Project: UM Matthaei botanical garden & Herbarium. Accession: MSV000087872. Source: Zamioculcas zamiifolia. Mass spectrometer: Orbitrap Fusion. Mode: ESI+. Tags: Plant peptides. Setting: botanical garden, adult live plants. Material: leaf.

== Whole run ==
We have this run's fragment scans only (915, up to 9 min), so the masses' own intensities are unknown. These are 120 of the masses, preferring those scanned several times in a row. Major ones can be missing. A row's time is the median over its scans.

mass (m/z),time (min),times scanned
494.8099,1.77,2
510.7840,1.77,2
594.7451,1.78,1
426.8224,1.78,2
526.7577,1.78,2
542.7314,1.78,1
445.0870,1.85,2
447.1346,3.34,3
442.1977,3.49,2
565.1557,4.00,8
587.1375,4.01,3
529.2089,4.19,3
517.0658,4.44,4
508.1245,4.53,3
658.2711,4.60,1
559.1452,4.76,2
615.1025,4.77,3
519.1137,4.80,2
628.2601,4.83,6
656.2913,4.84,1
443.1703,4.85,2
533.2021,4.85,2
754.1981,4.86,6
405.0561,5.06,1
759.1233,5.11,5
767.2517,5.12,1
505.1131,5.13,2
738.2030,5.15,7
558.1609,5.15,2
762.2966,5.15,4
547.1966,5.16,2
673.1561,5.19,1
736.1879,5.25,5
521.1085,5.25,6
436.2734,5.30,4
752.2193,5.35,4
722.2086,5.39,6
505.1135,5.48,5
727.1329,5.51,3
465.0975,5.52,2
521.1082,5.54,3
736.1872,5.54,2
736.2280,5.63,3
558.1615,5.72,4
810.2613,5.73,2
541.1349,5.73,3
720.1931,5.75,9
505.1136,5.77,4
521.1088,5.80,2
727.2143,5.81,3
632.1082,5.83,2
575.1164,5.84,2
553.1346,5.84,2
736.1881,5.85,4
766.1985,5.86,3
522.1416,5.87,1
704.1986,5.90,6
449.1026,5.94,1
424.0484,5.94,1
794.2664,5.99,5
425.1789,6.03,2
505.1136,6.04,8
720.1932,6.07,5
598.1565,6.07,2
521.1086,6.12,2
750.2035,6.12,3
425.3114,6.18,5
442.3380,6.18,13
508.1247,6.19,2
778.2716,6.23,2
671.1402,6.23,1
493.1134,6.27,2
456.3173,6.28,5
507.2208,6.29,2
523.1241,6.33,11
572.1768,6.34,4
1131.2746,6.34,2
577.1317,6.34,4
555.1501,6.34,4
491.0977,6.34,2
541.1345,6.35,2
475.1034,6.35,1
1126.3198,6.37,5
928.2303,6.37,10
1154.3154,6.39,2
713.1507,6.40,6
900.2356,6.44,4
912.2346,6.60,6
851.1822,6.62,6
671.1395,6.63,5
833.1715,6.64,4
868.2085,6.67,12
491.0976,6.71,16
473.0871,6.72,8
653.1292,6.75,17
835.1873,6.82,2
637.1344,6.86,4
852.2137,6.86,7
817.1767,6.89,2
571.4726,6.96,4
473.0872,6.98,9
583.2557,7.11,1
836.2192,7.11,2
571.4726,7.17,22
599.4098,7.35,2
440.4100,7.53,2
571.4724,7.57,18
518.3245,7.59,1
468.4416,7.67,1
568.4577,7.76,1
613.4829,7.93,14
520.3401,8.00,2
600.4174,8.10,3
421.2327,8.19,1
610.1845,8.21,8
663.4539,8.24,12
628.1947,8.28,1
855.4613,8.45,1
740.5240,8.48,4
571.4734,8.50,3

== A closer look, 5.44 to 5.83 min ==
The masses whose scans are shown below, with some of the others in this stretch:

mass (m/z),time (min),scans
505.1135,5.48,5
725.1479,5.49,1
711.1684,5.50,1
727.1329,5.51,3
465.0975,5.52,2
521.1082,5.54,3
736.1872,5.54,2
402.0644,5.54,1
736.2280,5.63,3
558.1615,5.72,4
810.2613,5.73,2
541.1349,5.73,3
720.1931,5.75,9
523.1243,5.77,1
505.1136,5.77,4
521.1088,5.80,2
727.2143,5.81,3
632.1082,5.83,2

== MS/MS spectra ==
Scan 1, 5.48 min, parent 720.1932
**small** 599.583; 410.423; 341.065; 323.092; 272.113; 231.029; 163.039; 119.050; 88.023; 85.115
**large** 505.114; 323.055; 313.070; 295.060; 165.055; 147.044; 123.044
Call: Ion C36H34NO15+, likely [M+NH4]+ of C36H30O15; structure open. (p = 0.95).
Peaks: m/z 119.050 C8H7O+; m/z 123.044 C7H7O2+; m/z 147.044 C9H7O2+; m/z 163.039 C9H7O3+; m/z 165.055 C9H9O3+; m/z 295.060 C17H11O5+; m/z 313.070 C17H13O6+; m/z 323.055 C18H11O6+; m/z 323.092 C19H15O5+; m/z 341.065 C18H13O7+; m/z 505.114 C27H21O10+
Chance of each structure for C36H30O15 [M+NH4]+: 0.45 O=C(C=Cc1ccc(O)c2c1C(C(=O)OC(Cc1ccc(O)cc1)C(=O)O)C(c1ccc(O)c(O)c1)O2)OC(Cc1ccc(O)c(O)c1)C(=O)O; 0.05 O=C(C=Cc1ccc(O)c2c1C(C(=O)OC(Cc1ccc(O)c(O)c1)C(=O)O)C(c1ccc(O)c(O)c1)O2)OC(Cc1ccc(O)cc1)C(=O)O (in silico); 0.50 not listed

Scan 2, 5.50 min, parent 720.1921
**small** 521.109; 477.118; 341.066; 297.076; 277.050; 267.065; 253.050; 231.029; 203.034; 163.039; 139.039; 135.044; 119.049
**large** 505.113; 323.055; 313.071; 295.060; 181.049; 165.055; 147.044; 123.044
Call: Tentatively O=C(C=Cc1ccc(O)c2c1C(C(=O)OC(Cc1ccc(O)cc1)C(=O)O)C(c1ccc(O)c(O)c1)O2)OC(Cc1ccc(O)c(O)c1)C(=O)O or a related isomer (C36H30O15, [M+NH4]+). (p = 0.53).
Peaks: m/z 119.049 C8H7O+; m/z 123.044 C7H7O2+; m/z 135.044 C8H7O2+; m/z 139.039 C7H7O3+; m/z 147.044 C9H7O2+; m/z 163.039 C9H7O3+; m/z 165.055 C9H9O3+; m/z 181.049 C9H9O4+; m/z 295.060 C17H11O5+; m/z 297.076 C17H13O5+; m/z 313.071 C17H13O6+; m/z 323.055 C18H11O6+; m/z 341.066 C18H13O7+; m/z 505.113 C27H21O10+; m/z 521.109 C27H21O11+
Chance of each structure for C36H30O15 [M+NH4]+: 0.32 O=C(C=Cc1ccc(O)c2c1C(C(=O)OC(Cc1ccc(O)cc1)C(=O)O)C(c1ccc(O)c(O)c1)O2)OC(Cc1ccc(O)c(O)c1)C(=O)O; 0.07 O=C(C=Cc1ccc(O)c2c1C(C(=O)OC(Cc1ccc(O)c(O)c1)C(=O)O)C(c1ccc(O)c(O)c1)O2)OC(Cc1ccc(O)cc1)C(=O)O (in silico); 0.61 not listed

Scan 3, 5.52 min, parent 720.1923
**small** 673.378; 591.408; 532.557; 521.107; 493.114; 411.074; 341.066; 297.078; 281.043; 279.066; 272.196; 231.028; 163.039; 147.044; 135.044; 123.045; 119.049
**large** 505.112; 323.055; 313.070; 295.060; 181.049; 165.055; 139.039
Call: Tentatively O=C(C=Cc1ccc(O)c2c1C(C(=O)OC(Cc1ccc(O)cc1)C(=O)O)C(c1ccc(O)c(O)c1)O2)OC(Cc1ccc(O)c(O)c1)C(=O)O or a related isomer (C36H30O15, [M+NH4]+). (p = 0.53). Likely class: 2-arylbenzofuran flavonoids.
Peaks: m/z 119.049 C8H7O+; m/z 123.045 C7H7O2+; m/z 135.044 C8H7O2+; m/z 139.039 C7H7O3+; m/z 147.044 C9H7O2+; m/z 163.039 C9H7O3+; m/z 165.055 C9H9O3+; m/z 181.049 C9H9O4+; m/z 231.028 C12H7O5+; m/z 295.060 C17H11O5+; m/z 313.070 C17H13O6+; m/z 323.055 C18H11O6+; m/z 341.066 C18H13O7+; m/z 505.112 C27H21O10+; m/z 521.107 C27H21O11+
Chance of each structure for C36H30O15 [M+NH4]+: 0.32 O=C(C=Cc1ccc(O)c2c1C(C(=O)OC(Cc1ccc(O)cc1)C(=O)O)C(c1ccc(O)c(O)c1)O2)OC(Cc1ccc(O)c(O)c1)C(=O)O; 0.07 O=C(C=Cc1ccc(O)c2c1C(C(=O)OC(Cc1ccc(O)c(O)c1)C(=O)O)C(c1ccc(O)c(O)c1)O2)OC(Cc1ccc(O)cc1)C(=O)O (in silico); 0.61 not listed

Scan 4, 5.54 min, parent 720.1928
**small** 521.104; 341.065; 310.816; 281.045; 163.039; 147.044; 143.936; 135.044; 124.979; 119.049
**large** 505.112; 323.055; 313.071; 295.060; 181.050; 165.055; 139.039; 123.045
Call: Tentatively O=C(C=Cc1ccc(O)c2c1C(C(=O)OC(Cc1ccc(O)cc1)C(=O)O)C(c1ccc(O)c(O)c1)O2)OC(Cc1ccc(O)c(O)c1)C(=O)O or a related isomer (C36H30O15, [M+NH4]+). (p = 0.53). Likely class: 2-arylbenzofuran flavonoids.
Peaks: m/z 119.049 C8H7O+; m/z 123.045 C7H7O2+; m/z 135.044 C8H7O2+; m/z 139.039 C7H7O3+; m/z 147.044 C9H7O2+; m/z 163.039 C9H7O3+; m/z 165.055 C9H9O3+; m/z 181.050 C9H9O4+; m/z 281.045 C16H9O5+; m/z 295.060 C17H11O5+; m/z 313.071 C17H13O6+; m/z 323.055 C18H11O6+; m/z 341.065 C18H13O7+; m/z 505.112 C27H21O10+
Chance of each structure for C36H30O15 [M+NH4]+: 0.32 O=C(C=Cc1ccc(O)c2c1C(C(=O)OC(Cc1ccc(O)cc1)C(=O)O)C(c1ccc(O)c(O)c1)O2)OC(Cc1ccc(O)c(O)c1)C(=O)O; 0.07 O=C(C=Cc1ccc(O)c2c1C(C(=O)OC(Cc1ccc(O)c(O)c1)C(=O)O)C(c1ccc(O)c(O)c1)O2)OC(Cc1ccc(O)cc1)C(=O)O (in silico); 0.61 not listed

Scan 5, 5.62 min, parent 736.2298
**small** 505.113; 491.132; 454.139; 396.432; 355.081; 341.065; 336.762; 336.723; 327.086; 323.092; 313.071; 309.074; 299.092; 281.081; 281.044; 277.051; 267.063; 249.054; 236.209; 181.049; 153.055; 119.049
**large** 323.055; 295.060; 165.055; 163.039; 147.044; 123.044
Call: Ion C30H42NO20+; neutral C30H38O20, RDBE 12; structure open.
Peaks: m/z 119.049 C8H7O+; m/z 123.044 C7H7O2+; m/z 147.044 C9H7O2+; m/z 153.055 C8H9O3+; m/z 163.039 C9H7O3+; m/z 165.055 C9H9O3+; m/z 181.049 C9H9O4+; m/z 249.054 C16H9O3+; m/z 277.051 C17H9O4+; m/z 281.044 C16H9O5+; m/z 281.081 C17H13O4+; m/z 295.060 C17H11O5+; m/z 299.092 C17H15O5+; m/z 309.074 C18H13O5+; m/z 313.071 C17H13O6+; m/z 323.055 C18H11O6+; m/z 323.092 C19H15O5+; m/z 327.086 C18H15O6+; m/z 341.065 C18H13O7+; m/z 355.081 C19H15O7+

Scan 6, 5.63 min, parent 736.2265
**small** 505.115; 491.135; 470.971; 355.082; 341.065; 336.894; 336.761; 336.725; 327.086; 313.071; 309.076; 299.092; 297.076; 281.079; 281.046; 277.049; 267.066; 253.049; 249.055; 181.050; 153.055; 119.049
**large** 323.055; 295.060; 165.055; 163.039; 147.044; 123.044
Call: Tentative formulas, best first: C25H42N3O22+ 0.89; C37H38NO15+ 0.09. The first would be C25H41N3O22 as [M+H]+. Under C25H42N3O22+: peaks explained: 505.115 C15H25N2O17+, 491.135 C15H27N2O16+, 341.065 C18H13O7+, 327.086 C18H15O6+, 323.055 C18H11O6+, 313.071 C17H13O6+, 309.076 C18H13O5+, 299.092 C17H15O5+, 297.076 C17H13O5+, 295.060 C17H11O5+, 249.055 C16H9O3+, 181.050 C9H9O4+, 165.055 C9H9O3+, 163.039 C9H7O3+, 153.055 C8H9O3+, 147.044 C9H7O2+, 123.044 C7H7O2+, 119.049 C8H7O+.

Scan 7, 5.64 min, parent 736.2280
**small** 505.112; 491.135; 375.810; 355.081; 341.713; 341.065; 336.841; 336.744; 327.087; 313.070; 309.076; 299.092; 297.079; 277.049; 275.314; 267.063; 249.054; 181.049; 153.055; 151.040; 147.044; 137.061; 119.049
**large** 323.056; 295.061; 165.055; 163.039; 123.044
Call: Tentative formulas, best first: C30H42NO20+ 0.55. The first would be C30H38O20 as [M+NH4]+. Under C30H42NO20+: fragment formulas: 355.081 C19H15O7+, 341.065 C18H13O7+, 327.087 C18H15O6+, 323.056 C18H11O6+, 313.070 C17H13O6+, 309.076 C18H13O5+, 299.092 C17H15O5+, 295.061 C17H11O5+, 277.049 C17H9O4+, 249.054 C16H9O3+, 181.049 C9H9O4+, 165.055 C9H9O3+, 163.039 C9H7O3+, 153.055 C8H9O3+, 151.040 C8H7O3+, 147.044 C9H7O2+, 137.061 C8H9O2+, 123.044 C7H7O2+, 119.049 C8H7O+.

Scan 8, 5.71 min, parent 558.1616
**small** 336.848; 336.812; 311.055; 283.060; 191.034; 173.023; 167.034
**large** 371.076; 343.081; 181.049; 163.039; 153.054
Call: Ion C27H28NO12+, likely [M+NH4]+ of C27H24O12; structure open. (p = 0.78).
Peaks: m/z 153.054 C8H9O3+; m/z 163.039 C9H7O3+; m/z 167.034 C8H7O4+; m/z 181.049 C9H9O4+; m/z 191.034 C10H7O4+; m/z 283.060 C16H11O5+; m/z 311.055 C17H11O6+; m/z 343.081 C18H15O7+; m/z 371.076 C19H15O8+

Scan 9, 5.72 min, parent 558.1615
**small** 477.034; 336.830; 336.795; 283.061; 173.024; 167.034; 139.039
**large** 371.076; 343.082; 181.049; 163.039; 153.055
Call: Ion C27H28NO12+, likely [M+NH4]+ of C27H24O12; structure open. (p = 0.78).
Peaks: m/z 139.039 C7H7O3+; m/z 153.055 C8H9O3+; m/z 163.039 C9H7O3+; m/z 167.034 C8H7O4+; m/z 181.049 C9H9O4+; m/z 283.061 C16H11O5+; m/z 343.082 C18H15O7+; m/z 371.076 C19H15O8+

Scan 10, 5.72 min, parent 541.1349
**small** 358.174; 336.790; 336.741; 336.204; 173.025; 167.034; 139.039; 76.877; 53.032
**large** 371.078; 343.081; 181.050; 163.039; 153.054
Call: Elutes with scan 8, and the two masses fit one molecule, C27H24O12, as [M+NH4]+ there and [M+H]+ here. So this ion is probably C27H25O12+.
Peaks: m/z 139.039 C7H7O3+; m/z 153.054 C8H9O3+; m/z 163.039 C9H7O3+; m/z 167.034 C8H7O4+; m/z 181.050 C9H9O4+; m/z 343.081 C18H15O7+; m/z 371.078 C19H15O8+
Chance of each structure for C27H24O12 [M+H]+: 0.11 O=C(O)C(Cc1ccc(O)c(O)c1)OC(=O)C1C(c2ccc(O)c(O)c2)C(C(=O)O)C1c1ccc(O)c(O)c1 (in silico); 0.03 O=C(O)C(Cc1ccc(O)c(O)c1)OC(=O)C1C(C(=O)O)C(c2ccc(O)c(O)c2)C1c1ccc(O)c(O)c1 (in silico); 0.86 not listed

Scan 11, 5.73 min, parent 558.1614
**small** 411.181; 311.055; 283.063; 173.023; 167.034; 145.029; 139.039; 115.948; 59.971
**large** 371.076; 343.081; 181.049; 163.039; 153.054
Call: Ion C27H28NO12+, likely [M+NH4]+ of C27H24O12; structure open. (p = 0.78).
Peaks: m/z 139.039 C7H7O3+; m/z 145.029 C9H5O2+; m/z 153.054 C8H9O3+; m/z 163.039 C9H7O3+; m/z 167.034 C8H7O4+; m/z 181.049 C9H9O4+; m/z 311.055 C17H11O6+; m/z 343.081 C18H15O7+; m/z 371.076 C19H15O8+

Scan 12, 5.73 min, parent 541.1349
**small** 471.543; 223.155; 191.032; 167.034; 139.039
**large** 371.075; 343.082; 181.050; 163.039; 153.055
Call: Elutes with scan 8, and the two masses fit one molecule, C27H24O12, as [M+NH4]+ there and [M+H]+ here. That would make the ion C27H25O12+.
Peaks: m/z 139.039 C7H7O3+; m/z 153.055 C8H9O3+; m/z 163.039 C9H7O3+; m/z 167.034 C8H7O4+; m/z 181.050 C9H9O4+; m/z 343.082 C18H15O7+; m/z 371.075 C19H15O8+
Chance of each structure for C27H24O12 [M+H]+: 0.11 O=C(O)C(Cc1ccc(O)c(O)c1)OC(=O)C1C(c2ccc(O)c(O)c2)C(C(=O)O)C1c1ccc(O)c(O)c1 (in silico); 0.03 O=C(O)C(Cc1ccc(O)c(O)c1)OC(=O)C1C(C(=O)O)C(c2ccc(O)c(O)c2)C1c1ccc(O)c(O)c1 (in silico); 0.86 not listed

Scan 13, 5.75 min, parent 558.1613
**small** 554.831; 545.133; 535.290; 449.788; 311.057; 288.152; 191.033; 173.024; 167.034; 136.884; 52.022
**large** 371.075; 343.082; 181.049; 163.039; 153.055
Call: Ion C27H28NO12+, likely [M+NH4]+ of C27H24O12; structure open. (p = 0.77).
Peaks: m/z 153.055 C8H9O3+; m/z 163.039 C9H7O3+; m/z 167.034 C8H7O4+; m/z 181.049 C9H9O4+; m/z 343.082 C18H15O7+; m/z 371.075 C19H15O8+

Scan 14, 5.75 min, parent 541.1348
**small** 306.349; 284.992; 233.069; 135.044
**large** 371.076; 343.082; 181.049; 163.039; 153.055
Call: Elutes with scan 8, and the two masses fit one molecule, C27H24O12, as [M+NH4]+ there and [M+H]+ here. That would make the ion C27H25O12+.
Peaks: m/z 135.044 C8H7O2+; m/z 153.055 C8H9O3+; m/z 163.039 C9H7O3+; m/z 181.049 C9H9O4+; m/z 343.082 C18H15O7+; m/z 371.076 C19H15O8+
Chance of each structure for C27H24O12 [M+H]+: 0.11 O=C(O)C(Cc1ccc(O)c(O)c1)OC(=O)C1C(c2ccc(O)c(O)c2)C(C(=O)O)C1c1ccc(O)c(O)c1 (in silico); 0.03 O=C(O)C(Cc1ccc(O)c(O)c1)OC(=O)C1C(C(=O)O)C(c2ccc(O)c(O)c2)C1c1ccc(O)c(O)c1 (in silico); 0.86 not listed

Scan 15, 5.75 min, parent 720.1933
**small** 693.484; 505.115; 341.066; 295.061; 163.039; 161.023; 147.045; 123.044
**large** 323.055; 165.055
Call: Ion C36H34NO15+, likely [M+NH4]+ of C36H30O15; structure open. (p = 0.98). Likely class: 2-arylbenzofuran flavonoids.
Peaks: m/z 123.044 C7H7O2+; m/z 163.039 C9H7O3+; m/z 165.055 C9H9O3+; m/z 295.061 C17H11O5+; m/z 323.055 C18H11O6+; m/z 341.066 C18H13O7+
Chance of each structure for C36H30O15 [M+NH4]+: 0.45 O=C(C=Cc1ccc(O)c2c1C(C(=O)OC(Cc1ccc(O)cc1)C(=O)O)C(c1ccc(O)c(O)c1)O2)OC(Cc1ccc(O)c(O)c1)C(=O)O; 0.05 O=C(C=Cc1ccc(O)c2c1C(C(=O)OC(Cc1ccc(O)c(O)c1)C(=O)O)C(c1ccc(O)c(O)c1)O2)OC(Cc1ccc(O)cc1)C(=O)O (in silico); 0.50 not listed

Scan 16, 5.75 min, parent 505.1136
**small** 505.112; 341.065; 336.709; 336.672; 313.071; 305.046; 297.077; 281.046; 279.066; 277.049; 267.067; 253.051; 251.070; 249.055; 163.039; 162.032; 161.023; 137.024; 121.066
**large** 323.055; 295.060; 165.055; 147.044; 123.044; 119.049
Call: Composition C27H21O10+; not identified further. Possibly formed in the source. (p = 0.98).
Peaks: m/z 119.049 C8H7O+; m/z 123.044 C7H7O2+; m/z 147.044 C9H7O2+; m/z 161.023 C9H5O3+; m/z 163.039 C9H7O3+; m/z 165.055 C9H9O3+; m/z 249.055 C16H9O3+; m/z 253.051 C15H9O4+; m/z 277.049 C17H9O4+; m/z 295.060 C17H11O5+; m/z 297.077 C17H13O5+; m/z 313.071 C17H13O6+; m/z 323.055 C18H11O6+; m/z 341.065 C18H13O7+; m/z 505.112 C27H21O10+ (precursor)

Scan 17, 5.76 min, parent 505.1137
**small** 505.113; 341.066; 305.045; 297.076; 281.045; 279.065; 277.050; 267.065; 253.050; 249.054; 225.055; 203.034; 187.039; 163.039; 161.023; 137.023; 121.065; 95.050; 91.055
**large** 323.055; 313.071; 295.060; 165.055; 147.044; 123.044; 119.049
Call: Composition C27H21O10+; not identified further. Possibly formed in the source. (p = 0.98).
Peaks: m/z 95.050 C6H7O+; m/z 119.049 C8H7O+; m/z 123.044 C7H7O2+; m/z 137.023 C7H5O3+; m/z 147.044 C9H7O2+; m/z 163.039 C9H7O3+; m/z 165.055 C9H9O3+; m/z 249.054 C16H9O3+; m/z 253.050 C15H9O4+; m/z 267.065 C16H11O4+; m/z 277.050 C17H9O4+; m/z 281.045 C16H9O5+; m/z 295.060 C17H11O5+; m/z 297.076 C17H13O5+; m/z 313.071 C17H13O6+; m/z 323.055 C18H11O6+; m/z 341.066 C18H13O7+; m/z 505.113 C27H21O10+ (precursor)

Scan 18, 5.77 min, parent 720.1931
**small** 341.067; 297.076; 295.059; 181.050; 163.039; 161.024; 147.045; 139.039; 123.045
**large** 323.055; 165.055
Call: Tentatively O=C(C=Cc1ccc(O)c2c1C(C(=O)OC(Cc1ccc(O)cc1)C(=O)O)C(c1ccc(O)c(O)c1)O2)OC(Cc1ccc(O)c(O)c1)C(=O)O or a related isomer (C36H30O15, [M+NH4]+). (p = 0.52). Likely class: 2-arylbenzofuran flavonoids.
Peaks: m/z 123.045 C7H7O2+; m/z 147.045 C9H7O2+; m/z 161.024 C9H5O3+; m/z 163.039 C9H7O3+; m/z 165.055 C9H9O3+; m/z 295.059 C17H11O5+; m/z 323.055 C18H11O6+; m/z 341.067 C18H13O7+
Chance of each structure for C36H30O15 [M+NH4]+: 0.32 O=C(C=Cc1ccc(O)c2c1C(C(=O)OC(Cc1ccc(O)cc1)C(=O)O)C(c1ccc(O)c(O)c1)O2)OC(Cc1ccc(O)c(O)c1)C(=O)O; 0.07 O=C(C=Cc1ccc(O)c2c1C(C(=O)OC(Cc1ccc(O)c(O)c1)C(=O)O)C(c1ccc(O)c(O)c1)O2)OC(Cc1ccc(O)cc1)C(=O)O (in silico); 0.61 not listed

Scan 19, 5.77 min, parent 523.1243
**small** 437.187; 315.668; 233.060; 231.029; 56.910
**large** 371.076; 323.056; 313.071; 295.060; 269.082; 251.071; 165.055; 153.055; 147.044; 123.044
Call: Tentative composition C27H23O11+. (p = 0.79).
Peaks: m/z 123.044 C7H7O2+; m/z 147.044 C9H7O2+; m/z 153.055 C8H9O3+; m/z 165.055 C9H9O3+; m/z 231.029 C12H7O5+; m/z 233.060 C16H9O2+; m/z 251.071 C16H11O3+; m/z 269.082 C16H13O4+; m/z 295.060 C17H11O5+; m/z 313.071 C17H13O6+; m/z 323.056 C18H11O6+; m/z 371.076 C19H15O8+
Chance of each structure for C27H22O11 [M+H]+: 0.34 O=C(C=Cc1ccc(O)c2c1C(C(=O)O)C(c1ccc(O)c(O)c1)O2)OC(Cc1ccc(O)cc1)C(=O)O; 0.66 not listed

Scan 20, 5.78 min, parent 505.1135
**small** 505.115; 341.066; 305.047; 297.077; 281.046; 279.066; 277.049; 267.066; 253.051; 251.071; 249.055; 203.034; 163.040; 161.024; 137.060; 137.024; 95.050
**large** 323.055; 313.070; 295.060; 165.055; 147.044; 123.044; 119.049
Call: Composition C27H21O10+; not identified further. Possibly formed in the source. (p = 0.98).
Peaks: m/z 95.050 C6H7O+; m/z 119.049 C8H7O+; m/z 123.044 C7H7O2+; m/z 137.024 C7H5O3+; m/z 147.044 C9H7O2+; m/z 163.040 C9H7O3+; m/z 165.055 C9H9O3+; m/z 203.034 C11H7O4+; m/z 249.055 C16H9O3+; m/z 253.051 C15H9O4+; m/z 267.066 C16H11O4+; m/z 277.049 C17H9O4+; m/z 279.066 C17H11O4+; m/z 281.046 C16H9O5+; m/z 295.060 C17H11O5+; m/z 297.077 C17H13O5+; m/z 313.070 C17H13O6+; m/z 323.055 C18H11O6+; m/z 341.066 C18H13O7+; m/z 505.115 C27H21O10+ (precursor)

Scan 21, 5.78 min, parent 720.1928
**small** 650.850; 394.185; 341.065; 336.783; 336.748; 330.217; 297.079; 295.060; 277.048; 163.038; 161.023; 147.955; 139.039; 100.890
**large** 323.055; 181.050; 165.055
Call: Ion C36H34NO15+, likely [M+NH4]+ of C36H30O15; structure open. (p = 0.97). Likely class: 2-arylbenzofuran flavonoids.
Peaks: m/z 139.039 C7H7O3+; m/z 163.038 C9H7O3+; m/z 165.055 C9H9O3+; m/z 181.050 C9H9O4+; m/z 295.060 C17H11O5+; m/z 323.055 C18H11O6+; m/z 341.065 C18H13O7+
Chance of each structure for C36H30O15 [M+NH4]+: 0.45 O=C(C=Cc1ccc(O)c2c1C(C(=O)OC(Cc1ccc(O)cc1)C(=O)O)C(c1ccc(O)c(O)c1)O2)OC(Cc1ccc(O)c(O)c1)C(=O)O; 0.05 O=C(C=Cc1ccc(O)c2c1C(C(=O)OC(Cc1ccc(O)c(O)c1)C(=O)O)C(c1ccc(O)c(O)c1)O2)OC(Cc1ccc(O)cc1)C(=O)O (in silico); 0.50 not listed

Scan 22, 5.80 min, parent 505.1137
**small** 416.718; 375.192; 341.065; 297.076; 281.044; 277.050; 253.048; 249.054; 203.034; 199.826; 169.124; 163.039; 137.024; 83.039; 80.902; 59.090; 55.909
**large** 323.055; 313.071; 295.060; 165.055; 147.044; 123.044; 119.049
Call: Composition C27H21O10+; not identified further. Possibly formed in the source. (p = 0.98).
Peaks: m/z 119.049 C8H7O+; m/z 123.044 C7H7O2+; m/z 147.044 C9H7O2+; m/z 163.039 C9H7O3+; m/z 165.055 C9H9O3+; m/z 203.034 C11H7O4+; m/z 249.054 C16H9O3+; m/z 277.050 C17H9O4+; m/z 281.044 C16H9O5+; m/z 295.060 C17H11O5+; m/z 297.076 C17H13O5+; m/z 313.071 C17H13O6+; m/z 323.055 C18H11O6+; m/z 341.065 C18H13O7+

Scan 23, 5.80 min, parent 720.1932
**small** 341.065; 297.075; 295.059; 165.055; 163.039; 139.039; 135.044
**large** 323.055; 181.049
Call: Ion C36H34NO15+, likely [M+NH4]+ of C36H30O15; structure open. (p = 0.97). Likely class: 2-arylbenzofuran flavonoids.
Peaks: m/z 139.039 C7H7O3+; m/z 163.039 C9H7O3+; m/z 165.055 C9H9O3+; m/z 181.049 C9H9O4+; m/z 323.055 C18H11O6+; m/z 341.065 C18H13O7+
Chance of each structure for C36H30O15 [M+NH4]+: 0.45 O=C(C=Cc1ccc(O)c2c1C(C(=O)OC(Cc1ccc(O)cc1)C(=O)O)C(c1ccc(O)c(O)c1)O2)OC(Cc1ccc(O)c(O)c1)C(=O)O; 0.05 O=C(C=Cc1ccc(O)c2c1C(C(=O)OC(Cc1ccc(O)c(O)c1)C(=O)O)C(c1ccc(O)c(O)c1)O2)OC(Cc1ccc(O)cc1)C(=O)O (in silico); 0.50 not listed

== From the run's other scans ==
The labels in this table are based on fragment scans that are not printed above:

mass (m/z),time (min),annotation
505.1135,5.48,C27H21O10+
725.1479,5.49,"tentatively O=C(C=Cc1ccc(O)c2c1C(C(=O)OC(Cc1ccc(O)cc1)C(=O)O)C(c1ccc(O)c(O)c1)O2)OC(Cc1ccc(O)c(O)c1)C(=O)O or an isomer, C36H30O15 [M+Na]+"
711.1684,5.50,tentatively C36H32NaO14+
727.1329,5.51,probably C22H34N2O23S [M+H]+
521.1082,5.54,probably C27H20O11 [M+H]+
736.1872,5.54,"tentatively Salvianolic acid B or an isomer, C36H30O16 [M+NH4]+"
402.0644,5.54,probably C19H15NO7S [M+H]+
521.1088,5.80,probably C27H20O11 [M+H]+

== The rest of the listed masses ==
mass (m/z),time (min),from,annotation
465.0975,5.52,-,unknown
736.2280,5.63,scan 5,C30H42NO20+
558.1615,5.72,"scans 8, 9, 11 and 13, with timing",probably [M+NH4]+ of the molecule that gives 541.1349 (C27H24O12)
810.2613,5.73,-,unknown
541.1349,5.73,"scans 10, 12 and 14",probably C27H24O12 [M+H]+
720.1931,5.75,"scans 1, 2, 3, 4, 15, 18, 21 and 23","tentatively O=C(C=Cc1ccc(O)c2c1C(C(=O)OC(Cc1ccc(O)cc1)C(=O)O)C(c1ccc(O)c(O)c1)O2)OC(Cc1ccc(O)c(O)c1)C(=O)O or an isomer, C36H30O15 [M+NH4]+"
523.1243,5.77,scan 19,tentatively C27H23O11+
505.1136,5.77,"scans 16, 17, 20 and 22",C27H21O10+
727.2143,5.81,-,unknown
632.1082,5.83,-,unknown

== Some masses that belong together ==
- At 5.73 min, 2 masses probably come from one molecule, C27H24O12: 541.1349 [M+H]+ and 558.1615 [M+NH4]+.